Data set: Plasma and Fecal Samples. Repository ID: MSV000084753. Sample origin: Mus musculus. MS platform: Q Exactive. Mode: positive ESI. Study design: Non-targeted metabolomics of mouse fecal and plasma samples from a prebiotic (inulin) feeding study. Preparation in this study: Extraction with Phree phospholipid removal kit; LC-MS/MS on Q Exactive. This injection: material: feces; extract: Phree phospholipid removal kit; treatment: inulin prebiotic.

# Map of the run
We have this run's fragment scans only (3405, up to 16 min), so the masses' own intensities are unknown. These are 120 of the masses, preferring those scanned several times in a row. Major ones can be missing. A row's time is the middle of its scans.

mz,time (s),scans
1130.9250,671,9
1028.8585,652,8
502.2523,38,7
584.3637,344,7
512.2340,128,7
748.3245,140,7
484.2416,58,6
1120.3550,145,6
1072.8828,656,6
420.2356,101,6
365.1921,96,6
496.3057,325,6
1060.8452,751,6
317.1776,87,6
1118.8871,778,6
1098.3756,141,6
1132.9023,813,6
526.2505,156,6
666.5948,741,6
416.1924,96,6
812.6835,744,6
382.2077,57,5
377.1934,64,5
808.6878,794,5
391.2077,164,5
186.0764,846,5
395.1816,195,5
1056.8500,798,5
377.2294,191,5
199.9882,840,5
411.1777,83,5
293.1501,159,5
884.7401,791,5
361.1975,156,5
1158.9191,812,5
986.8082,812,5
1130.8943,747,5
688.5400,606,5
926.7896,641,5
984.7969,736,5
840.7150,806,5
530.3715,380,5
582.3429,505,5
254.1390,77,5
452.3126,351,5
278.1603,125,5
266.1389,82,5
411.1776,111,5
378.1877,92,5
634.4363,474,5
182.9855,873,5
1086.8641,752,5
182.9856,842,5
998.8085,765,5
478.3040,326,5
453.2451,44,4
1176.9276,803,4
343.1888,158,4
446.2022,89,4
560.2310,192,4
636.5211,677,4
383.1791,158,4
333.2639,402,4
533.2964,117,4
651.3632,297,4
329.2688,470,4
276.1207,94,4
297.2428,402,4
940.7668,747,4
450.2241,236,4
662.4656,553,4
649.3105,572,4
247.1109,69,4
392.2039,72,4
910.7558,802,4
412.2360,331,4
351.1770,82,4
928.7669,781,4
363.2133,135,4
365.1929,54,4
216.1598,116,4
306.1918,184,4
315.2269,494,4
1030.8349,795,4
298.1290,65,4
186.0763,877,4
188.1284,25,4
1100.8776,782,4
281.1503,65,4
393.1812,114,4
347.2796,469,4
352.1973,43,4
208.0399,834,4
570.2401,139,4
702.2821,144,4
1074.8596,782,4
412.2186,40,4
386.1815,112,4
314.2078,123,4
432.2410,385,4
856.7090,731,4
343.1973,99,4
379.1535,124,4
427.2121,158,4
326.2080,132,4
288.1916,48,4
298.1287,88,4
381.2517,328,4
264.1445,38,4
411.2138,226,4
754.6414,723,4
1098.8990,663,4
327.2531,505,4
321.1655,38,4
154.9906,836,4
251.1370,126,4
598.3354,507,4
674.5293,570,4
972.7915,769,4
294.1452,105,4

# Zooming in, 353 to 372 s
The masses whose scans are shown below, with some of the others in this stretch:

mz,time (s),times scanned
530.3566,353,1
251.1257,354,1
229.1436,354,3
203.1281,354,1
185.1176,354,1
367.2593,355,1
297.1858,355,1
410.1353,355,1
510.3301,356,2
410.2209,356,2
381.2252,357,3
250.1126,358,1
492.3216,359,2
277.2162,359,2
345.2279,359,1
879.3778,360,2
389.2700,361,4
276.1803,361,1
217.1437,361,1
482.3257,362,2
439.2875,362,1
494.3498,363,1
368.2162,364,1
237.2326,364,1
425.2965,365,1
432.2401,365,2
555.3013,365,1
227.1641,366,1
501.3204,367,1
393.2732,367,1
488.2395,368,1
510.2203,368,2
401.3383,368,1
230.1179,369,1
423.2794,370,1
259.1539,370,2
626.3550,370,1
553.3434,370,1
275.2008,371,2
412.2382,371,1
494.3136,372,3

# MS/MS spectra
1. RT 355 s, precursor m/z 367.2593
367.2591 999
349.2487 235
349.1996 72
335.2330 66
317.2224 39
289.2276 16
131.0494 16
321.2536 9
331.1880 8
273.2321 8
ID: C20H35N2O4+; most likely C20H34N2O4 as [M+H]+. No structure assigned. Confidence 0.75.
Possible structures for C20H34N2O4 [M+H]+ (probability): CCCCCCC1CCC2(NC(=O)NC2=O)C1CCCCCCC(=O)O: 23% | COC(=O)C=CCCCCC1CNC(=O)N1CCC(O)C1CCCCC1: 3% | not listed: 74%
Peak assignments: 131.0494: C9H7O+ | 289.2276: C18H29N2O+ | 317.2224: C19H29N2O2+ | 335.2330: C19H31N2O3+ | 349.2487: C20H33N2O3+ | 367.2591: C20H35N2O4+ precursor

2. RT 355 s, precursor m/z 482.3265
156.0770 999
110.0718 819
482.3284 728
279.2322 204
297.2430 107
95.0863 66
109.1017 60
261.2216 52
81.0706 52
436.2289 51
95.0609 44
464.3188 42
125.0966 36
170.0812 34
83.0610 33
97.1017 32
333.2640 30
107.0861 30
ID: Low-mass fragments fit 156.0770 C6H10N3O2+, 109.1017 C8H13+, 95.0863 C7H11+, 81.0706 C6H9+. No formula scored well. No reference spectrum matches.

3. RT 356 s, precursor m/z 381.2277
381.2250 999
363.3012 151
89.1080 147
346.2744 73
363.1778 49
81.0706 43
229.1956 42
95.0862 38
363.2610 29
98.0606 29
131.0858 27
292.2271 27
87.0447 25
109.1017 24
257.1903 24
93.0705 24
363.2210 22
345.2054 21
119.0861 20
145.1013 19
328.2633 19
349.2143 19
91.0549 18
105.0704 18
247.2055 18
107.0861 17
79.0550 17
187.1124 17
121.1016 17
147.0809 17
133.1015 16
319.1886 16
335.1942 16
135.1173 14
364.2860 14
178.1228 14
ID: Low-mass fragments fit 145.1013 C11H13+, 135.1173 C10H15+, 133.1015 C10H13+, 131.0858 C10H11+, 121.1016 C9H13+, 119.0861 C9H11+, 109.1017 C8H13+, 107.0861 C8H11+, 105.0704 C8H9+, 98.0606 C5H8NO+, 95.0862 C7H11+, 93.0705 C7H9+, 91.0549 C7H7+, 89.1080 C4H13N2+, 87.0447 C4H7O2+, 81.0706 C6H9+, 79.0550 C6H7+. No formula scored well. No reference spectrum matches.

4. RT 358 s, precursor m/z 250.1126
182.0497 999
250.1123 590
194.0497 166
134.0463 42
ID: [M+H]+ of C11H15N5S; best candidate, uncertain: N-(3-methylbut-2-enyl)-2-methylsulfanyl-7H-purin-6-amine, CSc1nc(NCC=C(C)C)c2[nH]cnc2n1. Confidence 0.61.
Possible structures for C11H15N5S [M+H]+ (probability): N-(3-methylbut-2-enyl)-2-methylsulfanyl-7H-purin-6-amine, CSc1nc(NCC=C(C)C)c2[nH]cnc2n1: 61% | not listed: 39%
Peak assignments: 134.0463: C5H4N5+ | 182.0497: C6H8N5S+ | 194.0497: C7H8N5S+ | 250.1123: C11H16N5S+ precursor

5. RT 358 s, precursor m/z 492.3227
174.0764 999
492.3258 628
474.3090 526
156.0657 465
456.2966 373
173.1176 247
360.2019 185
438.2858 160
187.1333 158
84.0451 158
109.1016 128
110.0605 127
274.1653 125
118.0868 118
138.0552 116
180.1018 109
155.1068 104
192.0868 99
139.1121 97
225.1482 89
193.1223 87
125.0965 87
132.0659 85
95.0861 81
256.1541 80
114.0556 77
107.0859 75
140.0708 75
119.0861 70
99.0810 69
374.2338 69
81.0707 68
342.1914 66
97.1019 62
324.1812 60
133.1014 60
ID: Low-mass fragments fit 139.1121 C9H15O+, 138.0552 C7H8NO2+, 133.1014 C10H13+, 132.0659 C5H10NO3+, 125.0965 C8H13O+, 119.0861 C9H11+, 118.0868 C5H12NO2+, 114.0556 C5H8NO2+, 110.0605 C6H8NO+, 109.1016 C8H13+, 107.0859 C8H11+, 99.0810 C6H11O+, 97.1019 C7H13+, 95.0861 C7H11+, 84.0451 C4H6NO+, 81.0707 C6H9+. No formula scored well. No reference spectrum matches.

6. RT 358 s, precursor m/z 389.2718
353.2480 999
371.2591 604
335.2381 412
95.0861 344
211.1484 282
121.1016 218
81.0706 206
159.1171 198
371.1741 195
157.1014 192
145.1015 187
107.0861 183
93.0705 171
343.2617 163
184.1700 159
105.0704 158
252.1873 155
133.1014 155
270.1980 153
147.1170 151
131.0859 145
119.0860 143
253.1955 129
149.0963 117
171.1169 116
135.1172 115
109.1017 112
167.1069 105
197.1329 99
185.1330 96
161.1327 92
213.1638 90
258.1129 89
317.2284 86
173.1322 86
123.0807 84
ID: Low-mass fragments fit 173.1322 C13H17+, 171.1169 C13H15+, 161.1327 C12H17+, 159.1171 C12H15+, 157.1014 C12H13+, 147.1170 C11H15+, 145.1015 C11H13+, 135.1172 C10H15+, 133.1014 C10H13+, 131.0859 C10H11+, 123.0807 C8H11O+, 121.1016 C9H13+, 119.0860 C9H11+, 109.1017 C8H13+, 107.0861 C8H11+, 105.0704 C8H9+, 95.0861 C7H11+, 93.0705 C7H9+, 81.0706 C6H9+. No formula scored well. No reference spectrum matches.

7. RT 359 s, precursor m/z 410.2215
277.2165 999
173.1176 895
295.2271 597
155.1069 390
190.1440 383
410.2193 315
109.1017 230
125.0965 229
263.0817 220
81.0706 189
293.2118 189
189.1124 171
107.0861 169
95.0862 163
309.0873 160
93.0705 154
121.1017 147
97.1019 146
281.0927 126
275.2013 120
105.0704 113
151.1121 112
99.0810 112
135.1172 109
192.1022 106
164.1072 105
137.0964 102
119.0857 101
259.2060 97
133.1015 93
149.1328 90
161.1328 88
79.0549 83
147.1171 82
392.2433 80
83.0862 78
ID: Low-mass fragments fit 173.1176 C9H17O3+, 161.1328 C12H17+, 155.1069 C9H15O2+, 151.1121 C10H15O+, 149.1328 C11H17+, 147.1171 C11H15+, 137.0964 C9H13O+, 135.1172 C10H15+, 133.1015 C10H13+, 125.0965 C8H13O+, 121.1017 C9H13+, 119.0857 C9H11+, 109.1017 C8H13+, 107.0861 C8H11+, 105.0704 C8H9+, 99.0810 C6H11O+, 97.1019 C7H13+, 95.0862 C7H11+, 93.0705 C7H9+, 83.0862 C6H11+, 81.0706 C6H9+, 79.0549 C6H7+. No formula scored well. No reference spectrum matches.

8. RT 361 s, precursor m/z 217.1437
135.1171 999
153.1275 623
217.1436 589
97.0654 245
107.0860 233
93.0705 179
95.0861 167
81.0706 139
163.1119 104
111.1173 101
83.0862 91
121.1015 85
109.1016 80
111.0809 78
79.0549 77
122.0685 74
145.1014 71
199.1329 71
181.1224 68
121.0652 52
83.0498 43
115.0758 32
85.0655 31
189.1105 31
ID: Likely Undecanedioic acid, O=C(O)CCCCCCCCCC(=O)O (C11H20O4, [M+H]+). Confidence 0.75. Class: Fatty Acyls.
Possible structures for C11H20O4 [M+H]+ (probability): Undecanedioic acid, O=C(O)CCCCCCCCCC(=O)O: 75% | not listed: 25%
Peak assignments: 79.0549: C6H7+ | 81.0706: C6H9+ | 83.0498: C5H7O+ | 83.0862: C6H11+ | 93.0705: C7H9+ | 95.0861: C7H11+ | 97.0654: C6H9O+ | 107.0860: C8H11+ | 109.1016: C8H13+ | 111.0809: C7H11O+ | 111.1173: C8H15+ | 121.0652: C8H9O+ | 121.1015: C9H13+ | 135.1171: C10H15+ | 145.1014: C11H13+ | 153.1275: C10H17O+ | 163.1119: C11H15O+ | 181.1224: C11H17O2+ | 199.1329: C11H19O3+ | 217.1436: C11H21O4+ precursor

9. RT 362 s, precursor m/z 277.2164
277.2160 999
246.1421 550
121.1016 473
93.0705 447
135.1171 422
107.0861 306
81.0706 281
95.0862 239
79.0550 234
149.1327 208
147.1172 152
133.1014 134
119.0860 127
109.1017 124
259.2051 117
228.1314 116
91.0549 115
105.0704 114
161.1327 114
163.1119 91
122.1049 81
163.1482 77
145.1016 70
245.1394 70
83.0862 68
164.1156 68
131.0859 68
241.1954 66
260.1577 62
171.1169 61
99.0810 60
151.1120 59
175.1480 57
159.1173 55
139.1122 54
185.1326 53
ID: Composition C18H29O2+; not identified further. Confidence 1.00. Class: Fatty Acyls.
Peak assignments: 79.0550: C6H7+ | 81.0706: C6H9+ | 83.0862: C6H11+ | 91.0549: C7H7+ | 93.0705: C7H9+ | 95.0862: C7H11+ | 99.0810: C6H11O+ | 105.0704: C8H9+ | 107.0861: C8H11+ | 109.1017: C8H13+ | 119.0860: C9H11+ | 121.1016: C9H13+ | 131.0859: C10H11+ | 133.1014: C10H13+ | 135.1171: C10H15+ | 139.1122: C9H15O+ | 145.1016: C11H13+ | 147.1172: C11H15+ | 149.1327: C11H17+ | 151.1120: C10H15O+ | 159.1173: C12H15+ | 161.1327: C12H17+ | 163.1119: C11H15O+ | 163.1482: C12H19+ | 175.1480: C13H19+ | 241.1954: C18H25+ | 259.2051: C18H27O+ | 277.2160: C18H29O2+ precursor

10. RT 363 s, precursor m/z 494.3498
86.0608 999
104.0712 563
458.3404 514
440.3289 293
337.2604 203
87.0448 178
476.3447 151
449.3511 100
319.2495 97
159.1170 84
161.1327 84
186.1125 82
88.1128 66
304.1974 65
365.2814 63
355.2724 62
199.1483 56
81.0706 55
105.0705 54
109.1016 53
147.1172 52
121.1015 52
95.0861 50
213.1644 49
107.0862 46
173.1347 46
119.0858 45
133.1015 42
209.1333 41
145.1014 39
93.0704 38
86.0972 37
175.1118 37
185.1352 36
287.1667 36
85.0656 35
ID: Best ion formula, uncertain: C28H48NO6+. Confidence 0.55.
Peak assignments: 81.0706: C6H9+ | 86.0608: C4H8NO+ | 87.0448: C4H7O2+ | 88.1128: C5H14N+ | 95.0861: C7H11+ | 104.0712: C4H10NO2+ | 105.0705: C8H9+ | 107.0862: C8H11+ | 109.1016: C8H13+ | 119.0858: C9H11+ | 121.1015: C9H13+ | 133.1015: C10H13+ | 147.1172: C11H15+ | 159.1170: C12H15+ | 161.1327: C12H17+ | 186.1125: C9H16NO3+ | 199.1483: C15H19+ | 209.1333: C16H17+ | 213.1644: C16H21+ | 319.2495: C17H35O5+ | 337.2604: C17H37O6+

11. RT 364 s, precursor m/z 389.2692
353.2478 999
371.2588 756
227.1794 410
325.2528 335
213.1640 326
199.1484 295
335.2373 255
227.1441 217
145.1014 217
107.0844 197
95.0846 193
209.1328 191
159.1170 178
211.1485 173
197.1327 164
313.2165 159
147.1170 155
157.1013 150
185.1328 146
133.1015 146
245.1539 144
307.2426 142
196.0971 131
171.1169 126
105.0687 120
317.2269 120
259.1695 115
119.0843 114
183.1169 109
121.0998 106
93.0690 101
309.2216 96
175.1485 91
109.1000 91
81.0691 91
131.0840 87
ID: Composition C24H37O4+; not identified further. Confidence 0.98. Class: Steroids and steroid derivatives. A better scan would help confirm this.
Peak assignments: 81.0691: C6H9+ | 133.1015: C10H13+ | 145.1014: C11H13+ | 147.1170: C11H15+ | 157.1013: C12H13+ | 159.1170: C12H15+ | 171.1169: C13H15+ | 175.1485: C13H19+ | 183.1169: C14H15+ | 185.1328: C14H17+ | 197.1327: C15H17+ | 199.1484: C15H19+ | 209.1328: C16H17+ | 211.1485: C16H19+ | 213.1640: C16H21+ | 227.1441: C16H19O+ | 227.1794: C17H23+ | 245.1539: C16H21O2+ | 259.1695: C17H23O2+ | 307.2426: C23H31+ | 309.2216: C22H29O+ | 313.2165: C21H29O2+ | 317.2269: C24H29+ | 325.2528: C23H33O+ | 335.2373: C24H31O+ | 353.2478: C24H33O2+ | 371.2588: C24H35O3+

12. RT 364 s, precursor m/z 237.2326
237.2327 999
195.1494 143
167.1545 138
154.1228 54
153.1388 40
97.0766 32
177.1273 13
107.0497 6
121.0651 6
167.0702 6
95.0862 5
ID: Low-mass fragments fit 167.1545 C10H19N2+, 153.1388 C9H17N2+, 97.0766 C5H9N2+. No formula scored well. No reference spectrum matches.

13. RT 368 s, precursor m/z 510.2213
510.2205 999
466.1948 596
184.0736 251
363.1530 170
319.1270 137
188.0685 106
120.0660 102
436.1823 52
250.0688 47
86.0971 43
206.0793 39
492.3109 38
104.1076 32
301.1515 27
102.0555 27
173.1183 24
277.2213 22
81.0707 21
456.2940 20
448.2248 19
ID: Low-mass fragments fit 120.0660 C4H10NO3+, 104.1076 C5H14NO+, 86.0971 C5H12N+. No formula scored well. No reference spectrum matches.

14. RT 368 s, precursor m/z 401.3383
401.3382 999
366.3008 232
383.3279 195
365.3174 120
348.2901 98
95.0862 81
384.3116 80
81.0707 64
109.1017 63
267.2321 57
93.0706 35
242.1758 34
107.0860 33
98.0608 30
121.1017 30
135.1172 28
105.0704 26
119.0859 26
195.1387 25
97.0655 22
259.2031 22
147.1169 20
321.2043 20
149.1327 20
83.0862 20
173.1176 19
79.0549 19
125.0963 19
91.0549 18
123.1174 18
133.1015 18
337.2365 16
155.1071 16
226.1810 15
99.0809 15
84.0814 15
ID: C22H45N2O4+; most likely C22H44N2O4 as [M+H]+. No structure assigned. Confidence 0.92.
Peak assignments: 79.0549: C6H7+ | 81.0707: C6H9+ | 83.0862: C6H11+ | 84.0814: C5H10N+ | 91.0549: C7H7+ | 93.0706: C7H9+ | 95.0862: C7H11+ | 97.0655: C6H9O+ | 98.0608: C5H8NO+ | 99.0809: C6H11O+ | 105.0704: C8H9+ | 107.0860: C8H11+ | 109.1017: C8H13+ | 119.0859: C9H11+ | 121.1017: C9H13+ | 123.1174: C9H15+ | 125.0963: C8H13O+ | 133.1015: C10H13+ | 135.1172: C10H15+ | 147.1169: C11H15+ | 149.1327: C11H17+ | 155.1071: C9H15O2+ | 173.1176: C9H17O3+ | 195.1387: C12H19O2+ | 226.1810: C13H24NO2+ | 242.1758: C13H24NO3+ | 259.2031: C13H27N2O3+ | 267.2321: C17H31O2+ | 348.2901: C22H38NO2+ | 365.3174: C22H41N2O2+ | 366.3008: C22H40NO3+ | 383.3279: C22H43N2O3+ | 384.3116: C22H42NO4+ | 401.3382: C22H45N2O4+ precursor

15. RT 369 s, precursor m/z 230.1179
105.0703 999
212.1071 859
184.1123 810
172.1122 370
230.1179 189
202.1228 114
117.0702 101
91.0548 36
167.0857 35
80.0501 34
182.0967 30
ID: C14H16NO2+; most likely C14H15NO2 as [M+H]+. No structure assigned. Confidence 0.99.
Peak assignments: 105.0703: C8H9+ | 117.0702: C9H9+ | 172.1122: C12H14N+ | 184.1123: C13H14N+ | 202.1228: C13H16NO+ | 212.1071: C14H14NO+ | 230.1179: C14H16NO2+ precursor

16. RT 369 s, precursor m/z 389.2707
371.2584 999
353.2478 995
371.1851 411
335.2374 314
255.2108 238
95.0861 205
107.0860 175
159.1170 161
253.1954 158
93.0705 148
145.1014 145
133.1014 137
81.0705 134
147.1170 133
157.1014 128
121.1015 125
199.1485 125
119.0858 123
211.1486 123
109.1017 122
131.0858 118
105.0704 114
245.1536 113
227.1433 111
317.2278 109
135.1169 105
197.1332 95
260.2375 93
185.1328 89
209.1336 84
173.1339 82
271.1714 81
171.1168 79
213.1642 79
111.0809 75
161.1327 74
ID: Low-mass fragments fit 171.1168 C13H15+, 161.1327 C12H17+, 159.1170 C12H15+, 157.1014 C12H13+, 147.1170 C11H15+, 145.1014 C11H13+, 135.1169 C10H15+, 133.1014 C10H13+, 131.0858 C10H11+, 121.1015 C9H13+, 119.0858 C9H11+, 111.0809 C7H11O+, 109.1017 C8H13+, 107.0860 C8H11+, 105.0704 C8H9+, 95.0861 C7H11+, 93.0705 C7H9+, 81.0705 C6H9+. No formula scored well. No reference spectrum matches.

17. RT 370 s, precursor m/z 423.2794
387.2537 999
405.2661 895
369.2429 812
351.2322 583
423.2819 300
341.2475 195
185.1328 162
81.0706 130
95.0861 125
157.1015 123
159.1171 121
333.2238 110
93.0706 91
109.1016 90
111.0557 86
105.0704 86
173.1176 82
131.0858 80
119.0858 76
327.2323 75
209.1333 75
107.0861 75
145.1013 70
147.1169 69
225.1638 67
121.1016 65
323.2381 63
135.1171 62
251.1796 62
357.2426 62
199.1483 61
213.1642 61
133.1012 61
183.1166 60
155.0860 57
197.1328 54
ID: Low-mass fragments fit 159.1171 C12H15+, 157.1015 C12H13+, 155.0860 C12H11+, 147.1169 C11H15+, 145.1013 C11H13+, 135.1171 C10H15+, 133.1012 C10H13+, 131.0858 C10H11+, 121.1016 C9H13+, 119.0858 C9H11+, 111.0557 C5H7N2O+, 109.1016 C8H13+, 107.0861 C8H11+, 105.0704 C8H9+, 95.0861 C7H11+, 93.0706 C7H9+, 81.0706 C6H9+. No formula scored well. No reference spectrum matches.

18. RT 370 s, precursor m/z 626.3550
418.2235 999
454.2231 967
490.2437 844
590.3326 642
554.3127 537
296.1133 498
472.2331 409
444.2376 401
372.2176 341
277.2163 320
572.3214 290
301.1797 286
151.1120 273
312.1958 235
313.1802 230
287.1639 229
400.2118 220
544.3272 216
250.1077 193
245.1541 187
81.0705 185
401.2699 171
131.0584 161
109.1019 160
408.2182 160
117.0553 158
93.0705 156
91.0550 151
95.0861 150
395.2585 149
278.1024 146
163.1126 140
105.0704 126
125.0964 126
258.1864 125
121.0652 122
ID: Low-mass fragments fit 163.1126 C11H15O+, 151.1120 C10H15O+, 125.0964 C8H13O+, 121.0652 C8H9O+, 117.0553 C5H9O3+, 109.1019 C8H13+, 105.0704 C8H9+, 95.0861 C7H11+, 93.0705 C7H9+, 91.0550 C7H7+, 81.0705 C6H9+. Candidate ion formulas, none certain: C32H52NO11+ 0.35. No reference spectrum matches.

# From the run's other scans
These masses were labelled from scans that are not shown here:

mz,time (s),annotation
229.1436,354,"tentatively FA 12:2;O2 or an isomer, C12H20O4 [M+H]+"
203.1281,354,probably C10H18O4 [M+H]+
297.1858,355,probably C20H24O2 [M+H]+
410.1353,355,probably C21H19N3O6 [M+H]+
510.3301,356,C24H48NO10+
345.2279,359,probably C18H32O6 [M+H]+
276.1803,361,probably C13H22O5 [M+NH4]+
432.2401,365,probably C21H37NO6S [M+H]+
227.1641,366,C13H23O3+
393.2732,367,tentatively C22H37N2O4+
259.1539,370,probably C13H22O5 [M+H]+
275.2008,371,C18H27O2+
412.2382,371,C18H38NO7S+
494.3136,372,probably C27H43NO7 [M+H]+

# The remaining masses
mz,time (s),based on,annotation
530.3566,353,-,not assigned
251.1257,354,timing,probably [M+Na]+ of the molecule that gives 229.1436 (tentatively FA 12:2;O2 or an isomer)
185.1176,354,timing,probably [M+H-H2O]+ of the molecule that gives 203.1281 (C10H18O4)
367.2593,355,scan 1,probably C20H34N2O4 [M+H]+
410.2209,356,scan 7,not assigned
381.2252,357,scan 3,not assigned
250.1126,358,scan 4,"tentatively N-(3-methylbut-2-enyl)-2-methylsulfanyl-7H-purin-6-amine, C11H15N5S [M+H]+"
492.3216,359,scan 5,not assigned
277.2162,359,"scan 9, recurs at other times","C18H29O2+ (perhaps background, or a peak's tail)"
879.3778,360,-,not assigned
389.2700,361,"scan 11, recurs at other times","probably C24H37O4+ (perhaps background, or a peak's tail)"
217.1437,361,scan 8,"likely Undecanedioic acid, C11H20O4 [M+H]+"
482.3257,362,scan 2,not assigned
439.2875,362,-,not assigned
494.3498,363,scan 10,tentatively C28H48NO6+
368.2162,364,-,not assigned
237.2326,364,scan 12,not assigned
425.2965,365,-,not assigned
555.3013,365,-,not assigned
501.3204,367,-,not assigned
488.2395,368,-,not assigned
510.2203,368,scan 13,not assigned
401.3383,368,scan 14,probably C22H44N2O4 [M+H]+
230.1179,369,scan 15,probably C14H15NO2 [M+H]+
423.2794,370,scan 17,not assigned
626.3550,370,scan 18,not assigned
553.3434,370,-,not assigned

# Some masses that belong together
- At 354 s, 2 masses probably come from one molecule, tentatively FA 12:2;O2 or an isomer (C12H20O4): 229.1436 [M+H]+ and 251.1257 [M+Na]+.
- At 354 s, 2 masses probably come from one molecule, C10H18O4: 203.1281 [M+H]+ and 185.1176 [M+H-H2O]+.